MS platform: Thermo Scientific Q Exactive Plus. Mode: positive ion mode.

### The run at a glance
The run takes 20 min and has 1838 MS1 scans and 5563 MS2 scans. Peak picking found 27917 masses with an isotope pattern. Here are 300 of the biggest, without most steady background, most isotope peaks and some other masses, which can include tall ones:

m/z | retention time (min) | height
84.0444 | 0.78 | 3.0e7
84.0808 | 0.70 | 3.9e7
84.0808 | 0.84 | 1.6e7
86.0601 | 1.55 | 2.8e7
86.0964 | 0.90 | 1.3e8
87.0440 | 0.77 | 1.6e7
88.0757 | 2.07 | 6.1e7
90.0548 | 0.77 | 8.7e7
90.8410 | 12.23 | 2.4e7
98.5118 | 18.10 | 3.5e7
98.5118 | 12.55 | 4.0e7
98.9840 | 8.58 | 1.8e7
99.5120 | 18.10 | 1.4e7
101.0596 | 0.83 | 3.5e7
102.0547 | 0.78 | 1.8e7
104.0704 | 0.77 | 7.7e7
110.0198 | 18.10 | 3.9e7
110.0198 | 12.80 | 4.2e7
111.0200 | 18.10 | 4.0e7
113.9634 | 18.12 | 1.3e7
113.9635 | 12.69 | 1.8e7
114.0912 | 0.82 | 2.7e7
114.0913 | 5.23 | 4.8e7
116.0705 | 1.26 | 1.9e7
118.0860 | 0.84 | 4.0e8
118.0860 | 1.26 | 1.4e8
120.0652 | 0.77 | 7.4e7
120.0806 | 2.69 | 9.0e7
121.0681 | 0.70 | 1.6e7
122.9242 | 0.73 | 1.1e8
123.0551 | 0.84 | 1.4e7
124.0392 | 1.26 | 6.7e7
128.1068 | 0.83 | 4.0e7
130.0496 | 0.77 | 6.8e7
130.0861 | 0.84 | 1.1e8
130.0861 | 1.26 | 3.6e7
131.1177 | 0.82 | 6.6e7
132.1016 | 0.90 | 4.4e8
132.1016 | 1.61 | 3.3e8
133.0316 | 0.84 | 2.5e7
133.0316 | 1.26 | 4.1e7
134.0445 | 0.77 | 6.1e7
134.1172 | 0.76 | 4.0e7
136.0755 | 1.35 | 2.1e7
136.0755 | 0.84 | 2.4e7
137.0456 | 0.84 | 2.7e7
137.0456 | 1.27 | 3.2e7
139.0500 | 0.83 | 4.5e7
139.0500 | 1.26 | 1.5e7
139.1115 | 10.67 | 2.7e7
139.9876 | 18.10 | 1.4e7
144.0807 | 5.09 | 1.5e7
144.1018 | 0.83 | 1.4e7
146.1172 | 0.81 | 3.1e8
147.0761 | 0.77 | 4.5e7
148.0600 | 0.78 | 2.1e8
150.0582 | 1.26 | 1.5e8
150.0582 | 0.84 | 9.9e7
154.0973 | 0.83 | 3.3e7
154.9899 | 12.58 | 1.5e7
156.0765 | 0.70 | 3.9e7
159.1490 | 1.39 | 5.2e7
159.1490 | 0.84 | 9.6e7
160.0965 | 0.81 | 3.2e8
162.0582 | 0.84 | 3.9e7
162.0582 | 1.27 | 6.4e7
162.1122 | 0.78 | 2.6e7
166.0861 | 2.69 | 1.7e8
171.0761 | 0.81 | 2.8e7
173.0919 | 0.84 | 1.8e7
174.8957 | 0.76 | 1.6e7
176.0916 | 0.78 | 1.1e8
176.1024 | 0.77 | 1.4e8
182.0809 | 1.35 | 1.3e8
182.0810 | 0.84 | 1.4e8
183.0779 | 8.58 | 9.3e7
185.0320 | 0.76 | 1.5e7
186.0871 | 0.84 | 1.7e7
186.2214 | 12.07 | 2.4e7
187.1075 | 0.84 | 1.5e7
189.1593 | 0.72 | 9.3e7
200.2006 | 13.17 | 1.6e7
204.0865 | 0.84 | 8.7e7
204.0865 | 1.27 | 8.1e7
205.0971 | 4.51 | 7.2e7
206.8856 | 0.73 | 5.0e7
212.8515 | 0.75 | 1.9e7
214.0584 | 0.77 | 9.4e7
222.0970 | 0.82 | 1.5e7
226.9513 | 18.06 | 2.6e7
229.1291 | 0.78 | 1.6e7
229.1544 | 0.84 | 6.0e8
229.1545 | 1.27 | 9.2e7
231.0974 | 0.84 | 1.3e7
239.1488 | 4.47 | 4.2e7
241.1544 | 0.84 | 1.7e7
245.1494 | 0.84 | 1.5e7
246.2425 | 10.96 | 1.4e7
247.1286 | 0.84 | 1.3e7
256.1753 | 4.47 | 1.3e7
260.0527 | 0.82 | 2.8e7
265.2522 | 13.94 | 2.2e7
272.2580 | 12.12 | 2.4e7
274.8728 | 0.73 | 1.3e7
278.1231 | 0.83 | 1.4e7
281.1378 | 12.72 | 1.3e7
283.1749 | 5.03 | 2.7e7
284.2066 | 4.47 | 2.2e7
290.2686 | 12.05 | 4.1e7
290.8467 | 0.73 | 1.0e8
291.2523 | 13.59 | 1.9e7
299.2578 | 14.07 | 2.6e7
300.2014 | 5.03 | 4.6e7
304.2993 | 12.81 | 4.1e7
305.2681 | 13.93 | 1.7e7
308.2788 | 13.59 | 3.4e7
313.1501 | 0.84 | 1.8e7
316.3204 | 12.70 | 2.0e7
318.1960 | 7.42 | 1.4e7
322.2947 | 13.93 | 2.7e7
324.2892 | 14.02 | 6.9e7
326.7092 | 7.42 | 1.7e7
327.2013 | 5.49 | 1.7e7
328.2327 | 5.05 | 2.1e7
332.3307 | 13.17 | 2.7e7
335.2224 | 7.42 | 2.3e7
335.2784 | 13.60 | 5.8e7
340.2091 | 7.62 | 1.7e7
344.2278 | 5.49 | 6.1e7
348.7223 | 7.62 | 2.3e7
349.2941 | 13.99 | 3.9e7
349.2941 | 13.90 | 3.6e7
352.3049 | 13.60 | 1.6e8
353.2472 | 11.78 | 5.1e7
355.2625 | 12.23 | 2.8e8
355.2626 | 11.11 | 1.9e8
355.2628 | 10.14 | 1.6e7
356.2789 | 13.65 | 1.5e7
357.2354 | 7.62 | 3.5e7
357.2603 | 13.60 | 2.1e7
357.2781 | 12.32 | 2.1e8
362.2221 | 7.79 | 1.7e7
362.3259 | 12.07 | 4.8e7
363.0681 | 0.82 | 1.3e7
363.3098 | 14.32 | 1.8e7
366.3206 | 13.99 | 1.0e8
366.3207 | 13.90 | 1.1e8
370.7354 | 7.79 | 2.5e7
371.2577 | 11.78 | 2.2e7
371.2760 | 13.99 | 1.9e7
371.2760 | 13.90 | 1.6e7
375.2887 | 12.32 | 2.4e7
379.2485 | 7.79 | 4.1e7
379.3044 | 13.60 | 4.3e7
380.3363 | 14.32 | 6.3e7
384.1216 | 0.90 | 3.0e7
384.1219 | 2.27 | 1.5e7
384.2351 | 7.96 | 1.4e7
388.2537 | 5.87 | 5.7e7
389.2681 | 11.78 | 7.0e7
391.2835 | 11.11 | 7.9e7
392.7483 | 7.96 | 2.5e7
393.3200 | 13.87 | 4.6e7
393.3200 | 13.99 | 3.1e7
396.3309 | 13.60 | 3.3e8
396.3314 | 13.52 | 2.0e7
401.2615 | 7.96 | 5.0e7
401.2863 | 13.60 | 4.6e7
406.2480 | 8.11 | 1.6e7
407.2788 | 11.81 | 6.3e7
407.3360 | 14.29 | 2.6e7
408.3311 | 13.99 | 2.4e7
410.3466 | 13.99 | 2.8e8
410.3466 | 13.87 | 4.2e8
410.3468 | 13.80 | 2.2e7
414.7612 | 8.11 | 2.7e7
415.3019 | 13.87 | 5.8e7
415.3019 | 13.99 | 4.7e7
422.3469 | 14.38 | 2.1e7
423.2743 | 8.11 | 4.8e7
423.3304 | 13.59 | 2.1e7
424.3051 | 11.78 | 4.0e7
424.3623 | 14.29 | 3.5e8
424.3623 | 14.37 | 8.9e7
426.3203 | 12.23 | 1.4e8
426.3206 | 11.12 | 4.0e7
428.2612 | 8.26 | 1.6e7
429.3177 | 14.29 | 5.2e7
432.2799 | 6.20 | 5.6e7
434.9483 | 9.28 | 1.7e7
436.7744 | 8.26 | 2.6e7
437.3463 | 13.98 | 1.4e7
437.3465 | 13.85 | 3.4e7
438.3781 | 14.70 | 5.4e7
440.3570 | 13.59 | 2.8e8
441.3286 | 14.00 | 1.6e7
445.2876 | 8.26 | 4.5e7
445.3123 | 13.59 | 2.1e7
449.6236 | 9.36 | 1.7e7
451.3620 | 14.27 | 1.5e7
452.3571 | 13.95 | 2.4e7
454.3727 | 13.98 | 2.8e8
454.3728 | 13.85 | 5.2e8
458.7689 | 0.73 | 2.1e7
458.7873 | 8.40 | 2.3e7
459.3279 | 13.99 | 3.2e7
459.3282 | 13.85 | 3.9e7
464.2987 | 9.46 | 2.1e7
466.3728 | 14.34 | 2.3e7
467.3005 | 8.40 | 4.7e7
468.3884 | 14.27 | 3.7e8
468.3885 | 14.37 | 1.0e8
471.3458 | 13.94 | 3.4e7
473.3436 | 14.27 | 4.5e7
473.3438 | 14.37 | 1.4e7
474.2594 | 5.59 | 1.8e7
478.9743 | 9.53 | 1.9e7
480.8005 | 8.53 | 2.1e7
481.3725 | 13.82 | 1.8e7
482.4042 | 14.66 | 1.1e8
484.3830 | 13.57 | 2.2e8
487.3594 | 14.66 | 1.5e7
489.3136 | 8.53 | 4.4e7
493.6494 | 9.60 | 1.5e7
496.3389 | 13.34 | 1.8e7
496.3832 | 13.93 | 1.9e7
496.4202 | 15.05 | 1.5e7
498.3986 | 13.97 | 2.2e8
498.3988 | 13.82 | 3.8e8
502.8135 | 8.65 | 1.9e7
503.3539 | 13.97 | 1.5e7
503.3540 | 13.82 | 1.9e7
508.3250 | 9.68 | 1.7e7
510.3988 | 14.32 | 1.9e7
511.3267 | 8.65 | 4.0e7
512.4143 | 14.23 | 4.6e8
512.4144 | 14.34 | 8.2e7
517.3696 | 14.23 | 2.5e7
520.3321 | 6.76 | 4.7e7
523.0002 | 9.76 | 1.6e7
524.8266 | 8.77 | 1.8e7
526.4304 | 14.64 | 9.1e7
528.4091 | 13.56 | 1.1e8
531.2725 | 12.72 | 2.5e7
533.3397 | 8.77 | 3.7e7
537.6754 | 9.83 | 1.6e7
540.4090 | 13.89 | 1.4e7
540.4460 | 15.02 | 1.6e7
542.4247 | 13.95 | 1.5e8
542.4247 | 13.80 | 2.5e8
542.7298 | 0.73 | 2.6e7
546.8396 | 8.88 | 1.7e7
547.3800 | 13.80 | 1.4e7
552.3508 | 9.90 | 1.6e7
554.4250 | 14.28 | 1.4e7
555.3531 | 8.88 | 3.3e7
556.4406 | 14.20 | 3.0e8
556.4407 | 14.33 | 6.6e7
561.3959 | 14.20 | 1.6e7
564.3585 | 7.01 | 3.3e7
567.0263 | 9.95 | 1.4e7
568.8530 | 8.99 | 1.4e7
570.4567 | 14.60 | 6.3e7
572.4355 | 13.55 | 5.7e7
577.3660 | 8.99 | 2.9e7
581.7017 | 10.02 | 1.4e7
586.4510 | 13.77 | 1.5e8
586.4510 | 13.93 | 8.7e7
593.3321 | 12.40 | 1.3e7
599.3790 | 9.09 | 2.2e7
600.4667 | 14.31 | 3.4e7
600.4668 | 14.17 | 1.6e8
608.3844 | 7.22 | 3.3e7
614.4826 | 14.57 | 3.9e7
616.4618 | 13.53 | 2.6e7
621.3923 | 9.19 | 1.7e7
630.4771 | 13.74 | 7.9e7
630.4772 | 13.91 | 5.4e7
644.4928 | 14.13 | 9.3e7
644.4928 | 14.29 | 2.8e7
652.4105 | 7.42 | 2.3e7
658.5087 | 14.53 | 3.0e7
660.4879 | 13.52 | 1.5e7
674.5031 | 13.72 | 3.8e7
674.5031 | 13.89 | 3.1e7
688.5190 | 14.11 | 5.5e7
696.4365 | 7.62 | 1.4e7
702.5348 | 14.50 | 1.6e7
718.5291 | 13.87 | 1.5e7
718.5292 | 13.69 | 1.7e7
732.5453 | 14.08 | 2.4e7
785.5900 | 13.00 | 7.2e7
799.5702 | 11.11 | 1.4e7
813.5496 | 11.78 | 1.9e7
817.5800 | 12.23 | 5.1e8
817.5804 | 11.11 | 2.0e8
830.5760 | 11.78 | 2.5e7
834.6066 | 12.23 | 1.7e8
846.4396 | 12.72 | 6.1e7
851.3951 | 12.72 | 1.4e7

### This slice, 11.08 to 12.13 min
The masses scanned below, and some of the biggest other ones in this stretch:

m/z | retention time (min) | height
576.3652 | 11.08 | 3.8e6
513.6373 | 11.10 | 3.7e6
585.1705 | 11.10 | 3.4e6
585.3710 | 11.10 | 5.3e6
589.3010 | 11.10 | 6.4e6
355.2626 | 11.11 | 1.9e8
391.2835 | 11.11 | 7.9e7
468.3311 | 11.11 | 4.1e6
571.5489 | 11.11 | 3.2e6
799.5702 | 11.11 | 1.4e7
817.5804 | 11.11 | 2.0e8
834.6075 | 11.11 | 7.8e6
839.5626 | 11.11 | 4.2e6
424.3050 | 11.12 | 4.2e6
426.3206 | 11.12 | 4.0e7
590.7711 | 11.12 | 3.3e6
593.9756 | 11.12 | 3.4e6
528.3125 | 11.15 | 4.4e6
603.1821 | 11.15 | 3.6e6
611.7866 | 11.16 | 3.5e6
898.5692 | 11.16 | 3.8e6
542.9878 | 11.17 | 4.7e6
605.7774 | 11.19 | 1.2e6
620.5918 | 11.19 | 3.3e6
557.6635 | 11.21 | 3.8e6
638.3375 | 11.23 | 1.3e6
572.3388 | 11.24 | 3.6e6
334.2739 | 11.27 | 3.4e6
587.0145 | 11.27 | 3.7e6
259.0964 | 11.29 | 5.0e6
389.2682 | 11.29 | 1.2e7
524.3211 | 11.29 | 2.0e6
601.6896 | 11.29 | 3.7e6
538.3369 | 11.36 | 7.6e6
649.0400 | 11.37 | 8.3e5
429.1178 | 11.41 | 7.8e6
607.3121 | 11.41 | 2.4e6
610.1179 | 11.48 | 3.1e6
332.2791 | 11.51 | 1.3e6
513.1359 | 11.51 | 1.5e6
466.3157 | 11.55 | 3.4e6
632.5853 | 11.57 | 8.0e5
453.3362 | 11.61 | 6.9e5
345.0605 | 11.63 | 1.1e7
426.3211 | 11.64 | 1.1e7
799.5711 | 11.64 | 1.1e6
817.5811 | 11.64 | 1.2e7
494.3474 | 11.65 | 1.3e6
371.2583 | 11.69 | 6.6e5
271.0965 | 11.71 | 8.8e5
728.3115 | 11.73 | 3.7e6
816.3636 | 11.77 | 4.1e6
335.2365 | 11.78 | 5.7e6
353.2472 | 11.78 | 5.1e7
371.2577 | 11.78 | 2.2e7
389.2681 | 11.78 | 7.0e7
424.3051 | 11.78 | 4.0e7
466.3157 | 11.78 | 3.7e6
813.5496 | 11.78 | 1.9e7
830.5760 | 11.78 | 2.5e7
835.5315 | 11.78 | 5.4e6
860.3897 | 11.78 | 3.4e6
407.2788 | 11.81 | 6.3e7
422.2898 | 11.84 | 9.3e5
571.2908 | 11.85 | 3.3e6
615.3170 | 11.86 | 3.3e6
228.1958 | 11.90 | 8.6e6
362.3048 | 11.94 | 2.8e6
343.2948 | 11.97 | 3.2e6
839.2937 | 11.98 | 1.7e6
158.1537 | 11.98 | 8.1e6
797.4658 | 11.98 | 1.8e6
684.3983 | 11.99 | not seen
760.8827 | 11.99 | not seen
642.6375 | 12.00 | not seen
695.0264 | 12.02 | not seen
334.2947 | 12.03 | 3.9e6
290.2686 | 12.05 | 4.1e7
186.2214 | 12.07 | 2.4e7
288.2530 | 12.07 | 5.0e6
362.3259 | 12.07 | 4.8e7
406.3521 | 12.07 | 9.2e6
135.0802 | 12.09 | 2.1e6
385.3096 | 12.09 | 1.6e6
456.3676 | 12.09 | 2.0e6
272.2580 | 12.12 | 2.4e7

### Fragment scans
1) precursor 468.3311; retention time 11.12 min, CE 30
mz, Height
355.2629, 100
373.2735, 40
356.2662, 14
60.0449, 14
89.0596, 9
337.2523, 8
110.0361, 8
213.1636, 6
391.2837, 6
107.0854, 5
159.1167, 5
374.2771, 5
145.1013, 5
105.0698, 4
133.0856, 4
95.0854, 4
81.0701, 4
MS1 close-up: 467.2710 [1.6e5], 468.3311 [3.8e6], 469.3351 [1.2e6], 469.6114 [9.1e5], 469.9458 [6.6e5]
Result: Ion formula C26H46NO6+; adduct and structure open. Estimated probability 0.91.

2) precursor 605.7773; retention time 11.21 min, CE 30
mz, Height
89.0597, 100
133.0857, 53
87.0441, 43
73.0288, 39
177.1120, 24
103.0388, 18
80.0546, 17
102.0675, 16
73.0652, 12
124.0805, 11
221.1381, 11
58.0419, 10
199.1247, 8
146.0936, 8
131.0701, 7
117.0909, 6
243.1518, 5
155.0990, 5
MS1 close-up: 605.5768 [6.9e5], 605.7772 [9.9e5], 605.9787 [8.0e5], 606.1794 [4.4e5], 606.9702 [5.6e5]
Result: Small ions: 133.0857 C6H13O3+, 103.0388 C4H7O3+, 89.0597 C4H9O2+, 87.0441 C4H7O2+, 73.0288 C3H5O2+. Often a marker: 133.0857 (polyethylene glycol unit), 89.0597 (polyethylene glycol unit); isomers are possible. The spectrum may be mixed.

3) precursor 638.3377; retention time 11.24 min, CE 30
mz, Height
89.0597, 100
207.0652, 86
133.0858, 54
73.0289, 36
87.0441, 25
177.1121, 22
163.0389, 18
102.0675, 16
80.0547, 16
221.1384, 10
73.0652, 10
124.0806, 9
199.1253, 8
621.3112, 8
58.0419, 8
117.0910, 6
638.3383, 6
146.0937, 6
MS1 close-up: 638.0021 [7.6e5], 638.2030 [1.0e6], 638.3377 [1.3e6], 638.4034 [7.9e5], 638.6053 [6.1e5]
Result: Likely formula C29H48O14 ([M+NH4]+, ion C29H52NO14+). Estimated probability 0.94.
Chance of each structure for C29H48O14 [M+NH4]+: COC(=O)c1ccccc1C(=O)OCCOCCOCCOCCOCCOCCOCCOCCOCCOCCO (in silico): 0.09; O=C(Cc1ccc(O)cc1)C(=O)OCCOCCOCCOCCOCCOCCOCCOCCOCCOCCO (in silico): 0.04; none of these: 0.87

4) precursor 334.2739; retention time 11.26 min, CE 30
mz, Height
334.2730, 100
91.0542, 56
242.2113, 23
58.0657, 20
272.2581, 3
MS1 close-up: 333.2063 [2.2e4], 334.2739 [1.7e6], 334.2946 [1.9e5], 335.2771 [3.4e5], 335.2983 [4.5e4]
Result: Likely formula C21H36NO2 ([M]+, ion C21H36NO2+). Estimated probability 0.98.
Chance of each structure for C21H36NO2 [M]+: C[N+](C)(CCCCCCCCCCCC(=O)O)Cc1ccccc1 (in silico): 0.20; none of these: 0.80

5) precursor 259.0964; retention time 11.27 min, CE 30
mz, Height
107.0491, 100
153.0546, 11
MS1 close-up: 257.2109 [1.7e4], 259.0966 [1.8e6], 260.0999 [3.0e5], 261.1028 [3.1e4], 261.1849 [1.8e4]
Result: Likely formula C15H14O4 ([M+H]+, ion C15H15O4+). Estimated probability 0.99.
Chance of each structure for C15H14O4 [M+H]+: Davidigenin, O=C(CCc1ccc(O)cc1)c1ccc(O)cc1O: 0.49; none of these: 0.51

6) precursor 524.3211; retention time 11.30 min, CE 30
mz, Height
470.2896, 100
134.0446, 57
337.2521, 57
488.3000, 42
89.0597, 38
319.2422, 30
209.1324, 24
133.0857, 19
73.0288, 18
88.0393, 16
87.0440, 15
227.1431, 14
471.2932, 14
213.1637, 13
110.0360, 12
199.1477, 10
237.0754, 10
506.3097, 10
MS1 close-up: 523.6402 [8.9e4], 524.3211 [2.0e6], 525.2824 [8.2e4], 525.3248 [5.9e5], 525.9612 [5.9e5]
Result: Assigned product ions: 488.3000 C28H42NO6+, 470.2896 C28H40NO5+, 134.0446 C4H8NO4+. Tentative: Asp-CA (C28H45NO8, [M+H]+), C(=O)(O)CC(NC(=O)CCC(C)C1CCC2C3C(O)CC4CC(O)CCC4(C)C3CC(O)C12C)C(=O)O, or a close isomer.

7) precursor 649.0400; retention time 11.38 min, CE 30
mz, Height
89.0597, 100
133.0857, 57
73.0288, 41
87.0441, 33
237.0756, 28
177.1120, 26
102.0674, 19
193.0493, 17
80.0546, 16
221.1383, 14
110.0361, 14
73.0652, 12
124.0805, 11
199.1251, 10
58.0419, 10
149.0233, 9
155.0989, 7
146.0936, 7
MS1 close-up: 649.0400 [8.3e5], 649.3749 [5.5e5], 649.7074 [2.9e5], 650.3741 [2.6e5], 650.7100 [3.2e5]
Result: Small ions: 133.0857 C6H13O3+, 89.0597 C4H9O2+, 87.0441 C4H7O2+, 73.0652 C4H9O+, 73.0288 C3H5O2+. Often a marker: 133.0857 (polyethylene glycol unit), 89.0597 (polyethylene glycol unit); isomers are possible. Ranked ion formulas (unconfirmed): C16H27O23P2+, score 0.53. If right, neutral C16H26O23P2, [M+H]+. The spectrum may be mixed.

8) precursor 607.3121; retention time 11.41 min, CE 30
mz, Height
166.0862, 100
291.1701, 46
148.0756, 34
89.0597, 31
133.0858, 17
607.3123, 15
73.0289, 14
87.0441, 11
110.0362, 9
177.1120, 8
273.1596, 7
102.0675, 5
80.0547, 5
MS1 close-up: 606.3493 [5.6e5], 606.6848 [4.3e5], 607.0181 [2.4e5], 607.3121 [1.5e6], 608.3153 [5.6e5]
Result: Ion formula C33H43N4O7+; adduct and structure open. Estimated probability 0.92.

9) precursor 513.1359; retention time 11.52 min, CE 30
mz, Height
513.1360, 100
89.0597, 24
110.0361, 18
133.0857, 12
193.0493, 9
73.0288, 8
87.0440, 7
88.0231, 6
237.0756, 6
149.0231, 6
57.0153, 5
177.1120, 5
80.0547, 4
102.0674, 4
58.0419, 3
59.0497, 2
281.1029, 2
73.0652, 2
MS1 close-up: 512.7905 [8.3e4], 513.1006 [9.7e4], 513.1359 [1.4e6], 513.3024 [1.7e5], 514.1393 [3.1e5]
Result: Likely formula C24H26O11 ([M+Na]+, ion C24H26NaO11+). This ion alone may not settle the call. Estimated probability 0.91.

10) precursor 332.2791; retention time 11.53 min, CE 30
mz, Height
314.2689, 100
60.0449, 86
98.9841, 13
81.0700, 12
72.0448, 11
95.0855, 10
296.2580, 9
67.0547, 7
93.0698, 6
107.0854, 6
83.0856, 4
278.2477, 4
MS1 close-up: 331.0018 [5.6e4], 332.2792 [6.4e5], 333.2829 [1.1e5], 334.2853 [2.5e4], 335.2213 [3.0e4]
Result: Assigned product ions: 314.2689 C18H36NO3+, 296.2580 C18H34NO2+, 95.0855 C7H11+, 81.0700 C6H9+, 72.0448 C3H6NO+, 60.0449 C2H6NO+. Likely formula C18H37NO4 ([M+H]+, ion C18H38NO4+). Estimated probability 0.93.
Chance of each structure for C18H37NO4 [M+H]+: OCC(O)CCCCCCCCCCC1CCC(O)C(CO)N1: 0.14; none of these: 0.86

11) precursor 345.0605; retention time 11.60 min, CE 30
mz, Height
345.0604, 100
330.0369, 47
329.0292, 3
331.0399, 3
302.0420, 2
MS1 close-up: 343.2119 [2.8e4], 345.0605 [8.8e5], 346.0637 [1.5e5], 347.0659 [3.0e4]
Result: Ion formula C17H13O8+; adduct and structure open. Estimated probability 0.99.

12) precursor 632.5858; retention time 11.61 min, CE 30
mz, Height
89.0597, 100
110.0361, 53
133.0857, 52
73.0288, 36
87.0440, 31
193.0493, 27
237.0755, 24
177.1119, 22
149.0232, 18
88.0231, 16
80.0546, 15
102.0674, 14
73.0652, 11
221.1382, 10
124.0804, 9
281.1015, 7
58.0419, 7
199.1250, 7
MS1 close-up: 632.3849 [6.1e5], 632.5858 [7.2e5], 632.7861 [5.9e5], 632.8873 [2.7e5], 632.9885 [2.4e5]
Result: Small ions: 133.0857 C6H13O3+, 89.0597 C4H9O2+, 87.0440 C4H7O2+, 73.0652 C4H9O+, 73.0288 C3H5O2+. Often a marker: 133.0857 (polyethylene glycol unit), 89.0597 (polyethylene glycol unit); isomers are possible. The spectrum may be mixed.

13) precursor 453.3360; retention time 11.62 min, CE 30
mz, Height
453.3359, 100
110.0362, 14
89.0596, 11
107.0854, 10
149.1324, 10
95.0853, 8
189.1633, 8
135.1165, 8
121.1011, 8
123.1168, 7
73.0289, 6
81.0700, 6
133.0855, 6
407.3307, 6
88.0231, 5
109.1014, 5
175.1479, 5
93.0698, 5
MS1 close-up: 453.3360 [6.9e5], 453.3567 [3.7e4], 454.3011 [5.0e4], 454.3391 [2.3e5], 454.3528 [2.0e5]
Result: Losses from the precursor: CH2O2 to 407.3307. Ion formula C30H45O3+; adduct and structure open. Estimated probability 1.00.

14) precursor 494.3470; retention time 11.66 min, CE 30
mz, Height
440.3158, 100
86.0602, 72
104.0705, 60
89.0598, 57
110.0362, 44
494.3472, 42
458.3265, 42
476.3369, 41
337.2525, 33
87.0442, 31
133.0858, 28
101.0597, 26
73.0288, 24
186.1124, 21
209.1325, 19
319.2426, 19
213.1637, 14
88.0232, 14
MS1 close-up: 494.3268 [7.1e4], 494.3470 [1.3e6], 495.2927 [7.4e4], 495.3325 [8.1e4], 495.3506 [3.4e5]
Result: Assigned product ions: 440.3158 C28H42NO3+, 86.0602 C4H8NO+. Likely formula C28H47NO6 ([M+H]+, ion C28H48NO6+). Estimated probability 0.92.

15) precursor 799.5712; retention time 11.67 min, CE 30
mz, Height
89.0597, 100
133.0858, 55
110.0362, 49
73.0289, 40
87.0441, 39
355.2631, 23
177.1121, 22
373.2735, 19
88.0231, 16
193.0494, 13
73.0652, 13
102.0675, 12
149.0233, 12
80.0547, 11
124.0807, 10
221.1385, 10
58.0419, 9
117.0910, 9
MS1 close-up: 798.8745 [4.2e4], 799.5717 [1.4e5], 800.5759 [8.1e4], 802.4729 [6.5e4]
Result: Best ion formula, uncertain: C48H79O9+. This ion alone may not settle the call. Estimated probability 0.80.

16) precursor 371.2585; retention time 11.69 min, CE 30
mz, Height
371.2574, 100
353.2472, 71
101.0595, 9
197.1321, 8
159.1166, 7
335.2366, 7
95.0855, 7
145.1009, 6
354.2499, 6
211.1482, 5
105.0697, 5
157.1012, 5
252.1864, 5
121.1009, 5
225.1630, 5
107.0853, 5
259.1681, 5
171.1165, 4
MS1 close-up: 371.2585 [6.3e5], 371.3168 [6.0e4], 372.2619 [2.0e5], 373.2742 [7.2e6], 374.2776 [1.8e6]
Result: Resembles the [M+H-2H2O]+ spectrum of Cygnocholic acid (CC(CCC(=O)O)C1CC(O)C2C3C(O)CC4CC(O)CCC4(C)C3CCC12C, m/z 373.2737); the precursor differs by -H2. That gives C24H35O3+. The scaffold is a hypothesis.

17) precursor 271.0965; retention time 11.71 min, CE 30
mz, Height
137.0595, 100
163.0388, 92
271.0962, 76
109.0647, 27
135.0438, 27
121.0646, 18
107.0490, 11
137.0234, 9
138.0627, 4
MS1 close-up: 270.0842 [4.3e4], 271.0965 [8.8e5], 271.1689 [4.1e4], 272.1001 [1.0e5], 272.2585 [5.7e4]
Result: Assigned ions: 163.0388 C9H7O3+, 137.0595 C8H9O2+, 135.0438 C8H7O2+, 109.0647 C7H9O+. Level 3: related to the [M+H]+ ion of Dihydrodaidzein, O=C1c2ccc(O)cc2OCC1c1ccc(O)cc1, with +CH2 (+14.0157 Da). Ion C16H15O4+, neutral C16H14O4. Suggests one more CH2 (methylated form or homolog). The scaffold is a hypothesis.

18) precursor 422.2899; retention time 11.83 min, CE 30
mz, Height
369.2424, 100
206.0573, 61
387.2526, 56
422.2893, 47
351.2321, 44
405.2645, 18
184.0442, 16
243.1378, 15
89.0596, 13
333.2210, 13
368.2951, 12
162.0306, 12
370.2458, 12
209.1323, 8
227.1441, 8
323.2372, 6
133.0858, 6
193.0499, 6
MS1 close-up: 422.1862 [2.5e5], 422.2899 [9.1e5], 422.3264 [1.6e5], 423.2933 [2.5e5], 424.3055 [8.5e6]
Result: Likely formula C24H36O5 ([M+NH4]+, ion C24H40NO5+). Estimated probability 0.95.
Chance of each structure for C24H36O5 [M+NH4]+: 12alpha-hydroxy-3,7-diketocholanic acid, CC(CCC(=O)O)C1CCC2C3C(=O)CC4CC(=O)CCC4(C)C3CC(O)C12C: 0.21; 6,7-diketolithocholic acid, CC(CCC(=O)O)C1CCC2C3C(=O)C(=O)C4CC(O)CCC4(C)C3CCC12C: 0.05; CC(CCC(=O)O)C1CCC2C3CC(=O)C4=CC(O)CCC4(C)C3CC(O)C12C: 0.03; none of these: 0.71

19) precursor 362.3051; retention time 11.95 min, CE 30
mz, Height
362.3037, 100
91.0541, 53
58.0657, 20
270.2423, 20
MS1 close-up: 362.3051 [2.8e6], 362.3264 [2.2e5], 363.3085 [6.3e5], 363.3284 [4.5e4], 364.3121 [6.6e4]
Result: Ion formula C23H40NO2+; adduct and structure open. Estimated probability 1.00. Likely class: Benzene and substituted derivatives.

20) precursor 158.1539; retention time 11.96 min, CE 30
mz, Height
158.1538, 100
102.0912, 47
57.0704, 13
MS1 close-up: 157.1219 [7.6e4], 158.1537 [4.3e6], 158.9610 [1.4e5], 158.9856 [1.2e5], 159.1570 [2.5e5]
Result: Likely formula C9H19NO ([M+H]+, ion C9H20NO+). Estimated probability 0.98.

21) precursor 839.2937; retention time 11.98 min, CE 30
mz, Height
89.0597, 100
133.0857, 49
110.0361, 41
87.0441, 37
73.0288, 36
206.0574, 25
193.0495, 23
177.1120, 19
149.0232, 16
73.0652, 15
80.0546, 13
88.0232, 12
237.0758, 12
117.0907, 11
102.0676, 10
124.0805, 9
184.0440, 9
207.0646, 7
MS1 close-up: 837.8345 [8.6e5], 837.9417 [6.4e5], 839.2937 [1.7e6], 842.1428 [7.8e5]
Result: Small ions: 133.0857 C6H13O3+, 89.0597 C4H9O2+, 87.0441 C4H7O2+, 73.0652 C4H9O+, 73.0288 C3H5O2+. Often a marker: 133.0857 (polyethylene glycol unit), 89.0597 (polyethylene glycol unit); isomers are possible.

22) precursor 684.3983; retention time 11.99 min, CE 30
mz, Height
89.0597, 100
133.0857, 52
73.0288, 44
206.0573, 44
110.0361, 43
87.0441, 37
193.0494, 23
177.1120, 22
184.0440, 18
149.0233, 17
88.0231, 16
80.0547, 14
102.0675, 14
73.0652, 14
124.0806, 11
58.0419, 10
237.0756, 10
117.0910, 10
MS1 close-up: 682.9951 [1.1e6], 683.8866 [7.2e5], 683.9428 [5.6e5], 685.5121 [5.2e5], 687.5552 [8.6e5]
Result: Small ions: 133.0857 C6H13O3+, 89.0597 C4H9O2+, 87.0441 C4H7O2+, 73.0652 C4H9O+, 73.0288 C3H5O2+. Often a marker: 133.0857 (polyethylene glycol unit), 89.0597 (polyethylene glycol unit); isomers are possible.

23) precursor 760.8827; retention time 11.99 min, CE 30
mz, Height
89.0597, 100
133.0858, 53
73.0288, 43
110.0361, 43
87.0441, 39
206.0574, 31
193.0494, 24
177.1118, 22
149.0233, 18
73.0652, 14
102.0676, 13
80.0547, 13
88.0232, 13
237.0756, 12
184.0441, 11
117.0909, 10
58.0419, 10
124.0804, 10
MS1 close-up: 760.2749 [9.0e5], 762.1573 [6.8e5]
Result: Small ions: 133.0858 C6H13O3+, 89.0597 C4H9O2+, 87.0441 C4H7O2+, 73.0652 C4H9O+, 73.0288 C3H5O2+. Often a marker: 133.0858 (polyethylene glycol unit), 89.0597 (polyethylene glycol unit); isomers are possible.

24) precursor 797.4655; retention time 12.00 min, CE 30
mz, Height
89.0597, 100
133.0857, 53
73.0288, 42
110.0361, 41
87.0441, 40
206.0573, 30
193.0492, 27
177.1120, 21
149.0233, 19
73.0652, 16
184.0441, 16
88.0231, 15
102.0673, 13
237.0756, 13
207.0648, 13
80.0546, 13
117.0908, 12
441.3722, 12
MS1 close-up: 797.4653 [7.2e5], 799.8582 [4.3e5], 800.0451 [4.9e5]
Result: Assigned product ions: 133.0857 C6H13O3+, 89.0597 C4H9O2+. [M+H]+ of C42H68O14; a weak lead is Soyasaponin III, CC1(C)CC(O)C2(C)CCC3(C)C(=CCC4C5(C)CCC(OC6OC(C(=O)O)C(O)C(O)C6OC6OC(CO)C(O)C(O)C6O)C(C)(CO)C5CCC43C)C2C1 or something close to it. Estimated probability 0.50.
Chance of each structure for C42H68O14 [M+H]+: Soyasaponin III, CC1(C)CC(O)C2(C)CCC3(C)C(=CCC4C5(C)CCC(OC6OC(C(=O)O)C(O)C(O)C6OC6OC(CO)C(O)C(O)C6O)C(C)(CO)C5CCC43C)C2C1: 0.11; none of these: 0.89

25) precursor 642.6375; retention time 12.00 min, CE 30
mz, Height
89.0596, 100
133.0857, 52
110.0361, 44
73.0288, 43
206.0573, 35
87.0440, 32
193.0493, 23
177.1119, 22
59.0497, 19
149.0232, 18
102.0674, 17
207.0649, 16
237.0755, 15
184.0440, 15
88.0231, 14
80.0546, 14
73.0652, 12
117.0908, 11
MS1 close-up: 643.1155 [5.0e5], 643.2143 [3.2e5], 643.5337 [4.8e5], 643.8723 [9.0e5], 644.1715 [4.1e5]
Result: Small ions: 133.0857 C6H13O3+, 89.0596 C4H9O2+, 87.0440 C4H7O2+, 73.0288 C3H5O2+, 59.0497 C3H7O+. Often a marker: 133.0857 (polyethylene glycol unit), 89.0596 (polyethylene glycol unit); isomers are possible.

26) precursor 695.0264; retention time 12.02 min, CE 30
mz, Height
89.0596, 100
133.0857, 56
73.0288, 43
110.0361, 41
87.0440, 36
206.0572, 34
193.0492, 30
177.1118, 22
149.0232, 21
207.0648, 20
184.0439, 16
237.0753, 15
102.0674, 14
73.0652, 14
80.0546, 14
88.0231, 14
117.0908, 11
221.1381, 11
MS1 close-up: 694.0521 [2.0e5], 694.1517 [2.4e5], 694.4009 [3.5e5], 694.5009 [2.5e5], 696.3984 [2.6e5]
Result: Small ions: 133.0857 C6H13O3+, 89.0596 C4H9O2+, 87.0440 C4H7O2+, 73.0652 C4H9O+, 73.0288 C3H5O2+. Often a marker: 133.0857 (polyethylene glycol unit), 89.0596 (polyethylene glycol unit); isomers are possible. Ranked ion formulas (unconfirmed): C27H20O20P+, score 0.13.

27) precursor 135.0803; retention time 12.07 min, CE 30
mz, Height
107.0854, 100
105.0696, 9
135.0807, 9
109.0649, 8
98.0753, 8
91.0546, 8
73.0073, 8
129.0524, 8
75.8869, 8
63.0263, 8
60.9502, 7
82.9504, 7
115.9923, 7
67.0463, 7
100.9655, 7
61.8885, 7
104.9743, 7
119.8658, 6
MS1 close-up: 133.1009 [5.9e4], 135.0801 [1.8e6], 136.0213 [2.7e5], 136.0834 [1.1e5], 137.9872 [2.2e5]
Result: Losses from the precursor: CO to 107.0854. Peaks explained: 109.0649 C7H9O+, 107.0854 C8H11+, 105.0696 C8H9+, 91.0546 C7H7+. Likely formula C9H10O ([M+H]+, ion C9H11O+). Estimated probability 0.82.
Chance of each structure for C9H10O [M+H]+: 2,4-Dimethylbenzaldehyde, Cc1ccc(C=O)c(C)c1: 0.32; 3,4-Dimethylbenzaldehyde, Cc1ccc(C=O)cc1C: 0.12; 1-cyclopropylidenehexa-3,5-dien-2-one, C=CC=CC(=O)C=C1CC1: 0.06; none of these: 0.50

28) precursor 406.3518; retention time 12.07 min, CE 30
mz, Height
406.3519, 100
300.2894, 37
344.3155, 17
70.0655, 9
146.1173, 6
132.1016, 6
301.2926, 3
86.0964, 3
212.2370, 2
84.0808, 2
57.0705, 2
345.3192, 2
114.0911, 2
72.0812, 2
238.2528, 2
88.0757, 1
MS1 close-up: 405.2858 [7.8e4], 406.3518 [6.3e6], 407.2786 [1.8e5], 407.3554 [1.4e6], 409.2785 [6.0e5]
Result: Fragment formulas: 344.3155 C20H42NO3+, 300.2894 C18H38NO2+, 146.1173 C7H16NO2+, 70.0655 C4H8N+. [M+H]+ of C22H47NO5; a weak lead is CCCCCCCCCCCCN(CCOCCO)CCOCCOCCO or something close to it. Estimated probability 0.70.

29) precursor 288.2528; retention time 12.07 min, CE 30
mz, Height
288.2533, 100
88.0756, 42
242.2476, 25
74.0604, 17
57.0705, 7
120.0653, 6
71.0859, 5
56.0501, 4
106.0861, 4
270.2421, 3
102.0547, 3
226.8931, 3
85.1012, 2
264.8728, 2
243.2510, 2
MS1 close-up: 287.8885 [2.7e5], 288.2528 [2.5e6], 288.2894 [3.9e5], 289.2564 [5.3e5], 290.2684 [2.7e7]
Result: Losses from the precursor: CH2O2 to 242.2476. Likely formula C16H33NO3 ([M+H]+, ion C16H34NO3+). Estimated probability 0.95.
Chance of each structure for C16H33NO3 [M+H]+: 2-[dodecyl(2-hydroxyethyl)amino]acetic acid, CCCCCCCCCCCCN(CCO)CC(=O)O: 0.25; none of these: 0.75

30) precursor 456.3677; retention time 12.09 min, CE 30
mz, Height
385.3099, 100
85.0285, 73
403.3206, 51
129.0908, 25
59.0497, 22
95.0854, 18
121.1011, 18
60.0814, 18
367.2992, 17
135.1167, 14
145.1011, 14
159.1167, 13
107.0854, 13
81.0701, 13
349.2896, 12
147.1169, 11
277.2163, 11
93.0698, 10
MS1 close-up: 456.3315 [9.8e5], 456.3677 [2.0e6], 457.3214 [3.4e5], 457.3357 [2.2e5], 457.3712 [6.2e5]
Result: CAR 19:1;O, C26H49NO5, [M+H]+; acylcarnitine by its class-specific fragments.

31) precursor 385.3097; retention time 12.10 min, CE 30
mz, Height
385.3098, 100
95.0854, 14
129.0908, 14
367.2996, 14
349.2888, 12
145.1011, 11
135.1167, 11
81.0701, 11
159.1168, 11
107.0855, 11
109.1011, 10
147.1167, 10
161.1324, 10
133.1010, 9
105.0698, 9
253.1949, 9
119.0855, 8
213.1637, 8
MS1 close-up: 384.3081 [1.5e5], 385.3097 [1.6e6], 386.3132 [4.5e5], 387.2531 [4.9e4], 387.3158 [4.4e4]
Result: Ion formula C26H41O2+; adduct and structure open. Estimated probability 1.00.

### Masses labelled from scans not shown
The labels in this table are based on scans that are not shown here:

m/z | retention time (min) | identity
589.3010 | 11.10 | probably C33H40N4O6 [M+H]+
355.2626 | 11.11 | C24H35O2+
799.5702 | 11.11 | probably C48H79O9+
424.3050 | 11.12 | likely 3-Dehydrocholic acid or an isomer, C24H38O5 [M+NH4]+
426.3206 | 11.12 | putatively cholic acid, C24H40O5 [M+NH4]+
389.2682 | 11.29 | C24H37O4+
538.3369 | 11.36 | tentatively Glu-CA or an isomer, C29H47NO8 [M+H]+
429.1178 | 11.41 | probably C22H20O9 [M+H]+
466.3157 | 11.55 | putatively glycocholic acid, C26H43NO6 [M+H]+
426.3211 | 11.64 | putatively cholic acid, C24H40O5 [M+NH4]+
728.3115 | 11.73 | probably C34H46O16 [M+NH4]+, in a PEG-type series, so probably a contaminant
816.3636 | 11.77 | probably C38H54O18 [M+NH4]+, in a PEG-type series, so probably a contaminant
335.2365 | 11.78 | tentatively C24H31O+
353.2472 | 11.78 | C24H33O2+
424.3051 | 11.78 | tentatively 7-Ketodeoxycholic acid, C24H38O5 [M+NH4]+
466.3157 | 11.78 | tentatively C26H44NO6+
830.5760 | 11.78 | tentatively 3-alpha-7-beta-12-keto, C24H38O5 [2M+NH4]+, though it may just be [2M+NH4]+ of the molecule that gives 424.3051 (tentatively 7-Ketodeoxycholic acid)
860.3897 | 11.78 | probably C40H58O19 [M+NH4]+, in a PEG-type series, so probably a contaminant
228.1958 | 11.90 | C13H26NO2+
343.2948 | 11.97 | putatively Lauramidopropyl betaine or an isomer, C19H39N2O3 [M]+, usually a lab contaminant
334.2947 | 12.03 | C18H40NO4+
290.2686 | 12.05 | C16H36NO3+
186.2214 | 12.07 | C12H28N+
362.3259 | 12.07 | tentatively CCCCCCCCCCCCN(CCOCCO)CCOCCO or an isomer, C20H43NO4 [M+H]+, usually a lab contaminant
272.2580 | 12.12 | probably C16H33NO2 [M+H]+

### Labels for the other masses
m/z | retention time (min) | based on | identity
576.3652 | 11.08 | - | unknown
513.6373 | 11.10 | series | probably an ethoxylated polymer, in a series 44.026 Da apart in neutral mass
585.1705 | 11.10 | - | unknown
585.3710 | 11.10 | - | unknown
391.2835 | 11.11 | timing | probably [M+H-H2O]+ of the molecule that gives 426.3206 (putatively cholic acid)
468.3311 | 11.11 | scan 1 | C26H46NO6+
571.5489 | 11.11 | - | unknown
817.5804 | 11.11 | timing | probably [2M+H]+ of the molecule that gives 426.3206 (putatively cholic acid)
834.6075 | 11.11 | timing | probably [2M+NH4]+ of the molecule that gives 426.3206 (putatively cholic acid)
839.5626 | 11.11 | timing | probably [2M+Na]+ of the molecule that gives 426.3206 (putatively cholic acid)
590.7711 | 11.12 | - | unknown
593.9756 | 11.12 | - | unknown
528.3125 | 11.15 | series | probably an ethoxylated polymer, in a series 44.026 Da apart in neutral mass
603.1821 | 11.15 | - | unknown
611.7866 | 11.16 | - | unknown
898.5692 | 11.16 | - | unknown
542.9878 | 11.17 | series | probably an ethoxylated polymer, in a series 44.026 Da apart in neutral mass
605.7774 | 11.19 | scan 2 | unknown
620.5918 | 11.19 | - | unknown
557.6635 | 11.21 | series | probably an ethoxylated polymer, in a series 44.026 Da apart in neutral mass
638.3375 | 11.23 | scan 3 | probably C29H48O14 [M+NH4]+
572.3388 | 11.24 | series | probably an ethoxylated polymer, in a series 44.026 Da apart in neutral mass
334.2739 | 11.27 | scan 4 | probably C21H36NO2 [M]+
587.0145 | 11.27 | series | probably an ethoxylated polymer, in a series 44.026 Da apart in neutral mass
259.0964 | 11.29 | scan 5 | probably C15H14O4 [M+H]+
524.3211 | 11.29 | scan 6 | tentatively Asp-CA or an isomer, C28H45NO8 [M+H]+
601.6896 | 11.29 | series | probably an ethoxylated polymer, in a series 44.026 Da apart in neutral mass
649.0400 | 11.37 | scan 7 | unknown
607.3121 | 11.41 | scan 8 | C33H43N4O7+
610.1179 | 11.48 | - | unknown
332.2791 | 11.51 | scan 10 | probably C18H37NO4 [M+H]+
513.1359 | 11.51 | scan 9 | probably C24H26O11 [M+Na]+
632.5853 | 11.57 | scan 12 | unknown
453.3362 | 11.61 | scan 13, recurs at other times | C30H45O3+ (perhaps background, or a peak's tail)
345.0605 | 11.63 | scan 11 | C17H13O8+
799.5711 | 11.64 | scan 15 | tentatively C48H79O9+
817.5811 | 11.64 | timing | probably [2M+H]+ of the molecule that gives 426.3211 (putatively cholic acid)
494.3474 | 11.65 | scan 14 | probably C28H47NO6 [M+H]+
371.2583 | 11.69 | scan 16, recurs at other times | C24H35O3+ (perhaps background, or a peak's tail)
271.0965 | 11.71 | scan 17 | probably C16H14O4 [M+H]+
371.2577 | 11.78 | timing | probably [M+H-2H2O]+ of the molecule that gives 424.3051 (tentatively 7-Ketodeoxycholic acid)
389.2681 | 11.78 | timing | probably [M+H-H2O]+ of the molecule that gives 424.3051 (tentatively 7-Ketodeoxycholic acid)
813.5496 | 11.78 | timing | probably [2M+H]+ of the molecule that gives 424.3051 (tentatively 7-Ketodeoxycholic acid)
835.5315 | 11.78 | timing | probably [2M+Na]+ of the molecule that gives 424.3051 (tentatively 7-Ketodeoxycholic acid)
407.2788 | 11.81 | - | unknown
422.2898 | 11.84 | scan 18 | probably C24H36O5 [M+NH4]+
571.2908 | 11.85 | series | probably an ethoxylated polymer, in a series 44.026 Da apart in neutral mass
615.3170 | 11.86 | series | probably an ethoxylated polymer, in a series 44.026 Da apart in neutral mass
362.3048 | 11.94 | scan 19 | C23H40NO2+
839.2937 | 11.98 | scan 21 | unknown
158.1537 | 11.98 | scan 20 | probably C9H19NO [M+H]+
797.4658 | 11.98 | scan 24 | tentatively Soyasaponin III or an isomer, C42H68O14 [M+H]+
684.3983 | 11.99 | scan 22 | unknown
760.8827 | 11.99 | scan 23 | unknown
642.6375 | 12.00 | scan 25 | unknown
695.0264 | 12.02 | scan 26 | unknown
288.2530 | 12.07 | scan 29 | probably C16H33NO3 [M+H]+
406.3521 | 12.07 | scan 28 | tentatively CCCCCCCCCCCCN(CCOCCO)CCOCCOCCO or an isomer, C22H47NO5 [M+H]+, usually a lab contaminant
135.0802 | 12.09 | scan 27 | probably C9H10O [M+H]+
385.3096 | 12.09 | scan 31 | C26H41O2+
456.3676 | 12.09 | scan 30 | CAR 19:1;O, C26H49NO5 [M+H]+

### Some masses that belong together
- At 11.12 min, 5 masses probably come from one molecule, putatively cholic acid (C24H40O5): 426.3206 [M+NH4]+, 391.2835 [M+H-H2O]+, 817.5804 [2M+H]+, 839.5626 [2M+Na]+ and 834.6075 [2M+NH4]+.
- At 11.64 min, 2 masses probably come from one molecule, putatively cholic acid (C24H40O5): 426.3211 [M+NH4]+ and 817.5811 [2M+H]+.
- At 11.78 min, 5 masses probably come from one molecule, tentatively 7-Ketodeoxycholic acid (C24H38O5): 424.3051 [M+NH4]+, 389.2681 [M+H-H2O]+, 371.2577 [M+H-2H2O]+, 813.5496 [2M+H]+ and 835.5315 [2M+Na]+.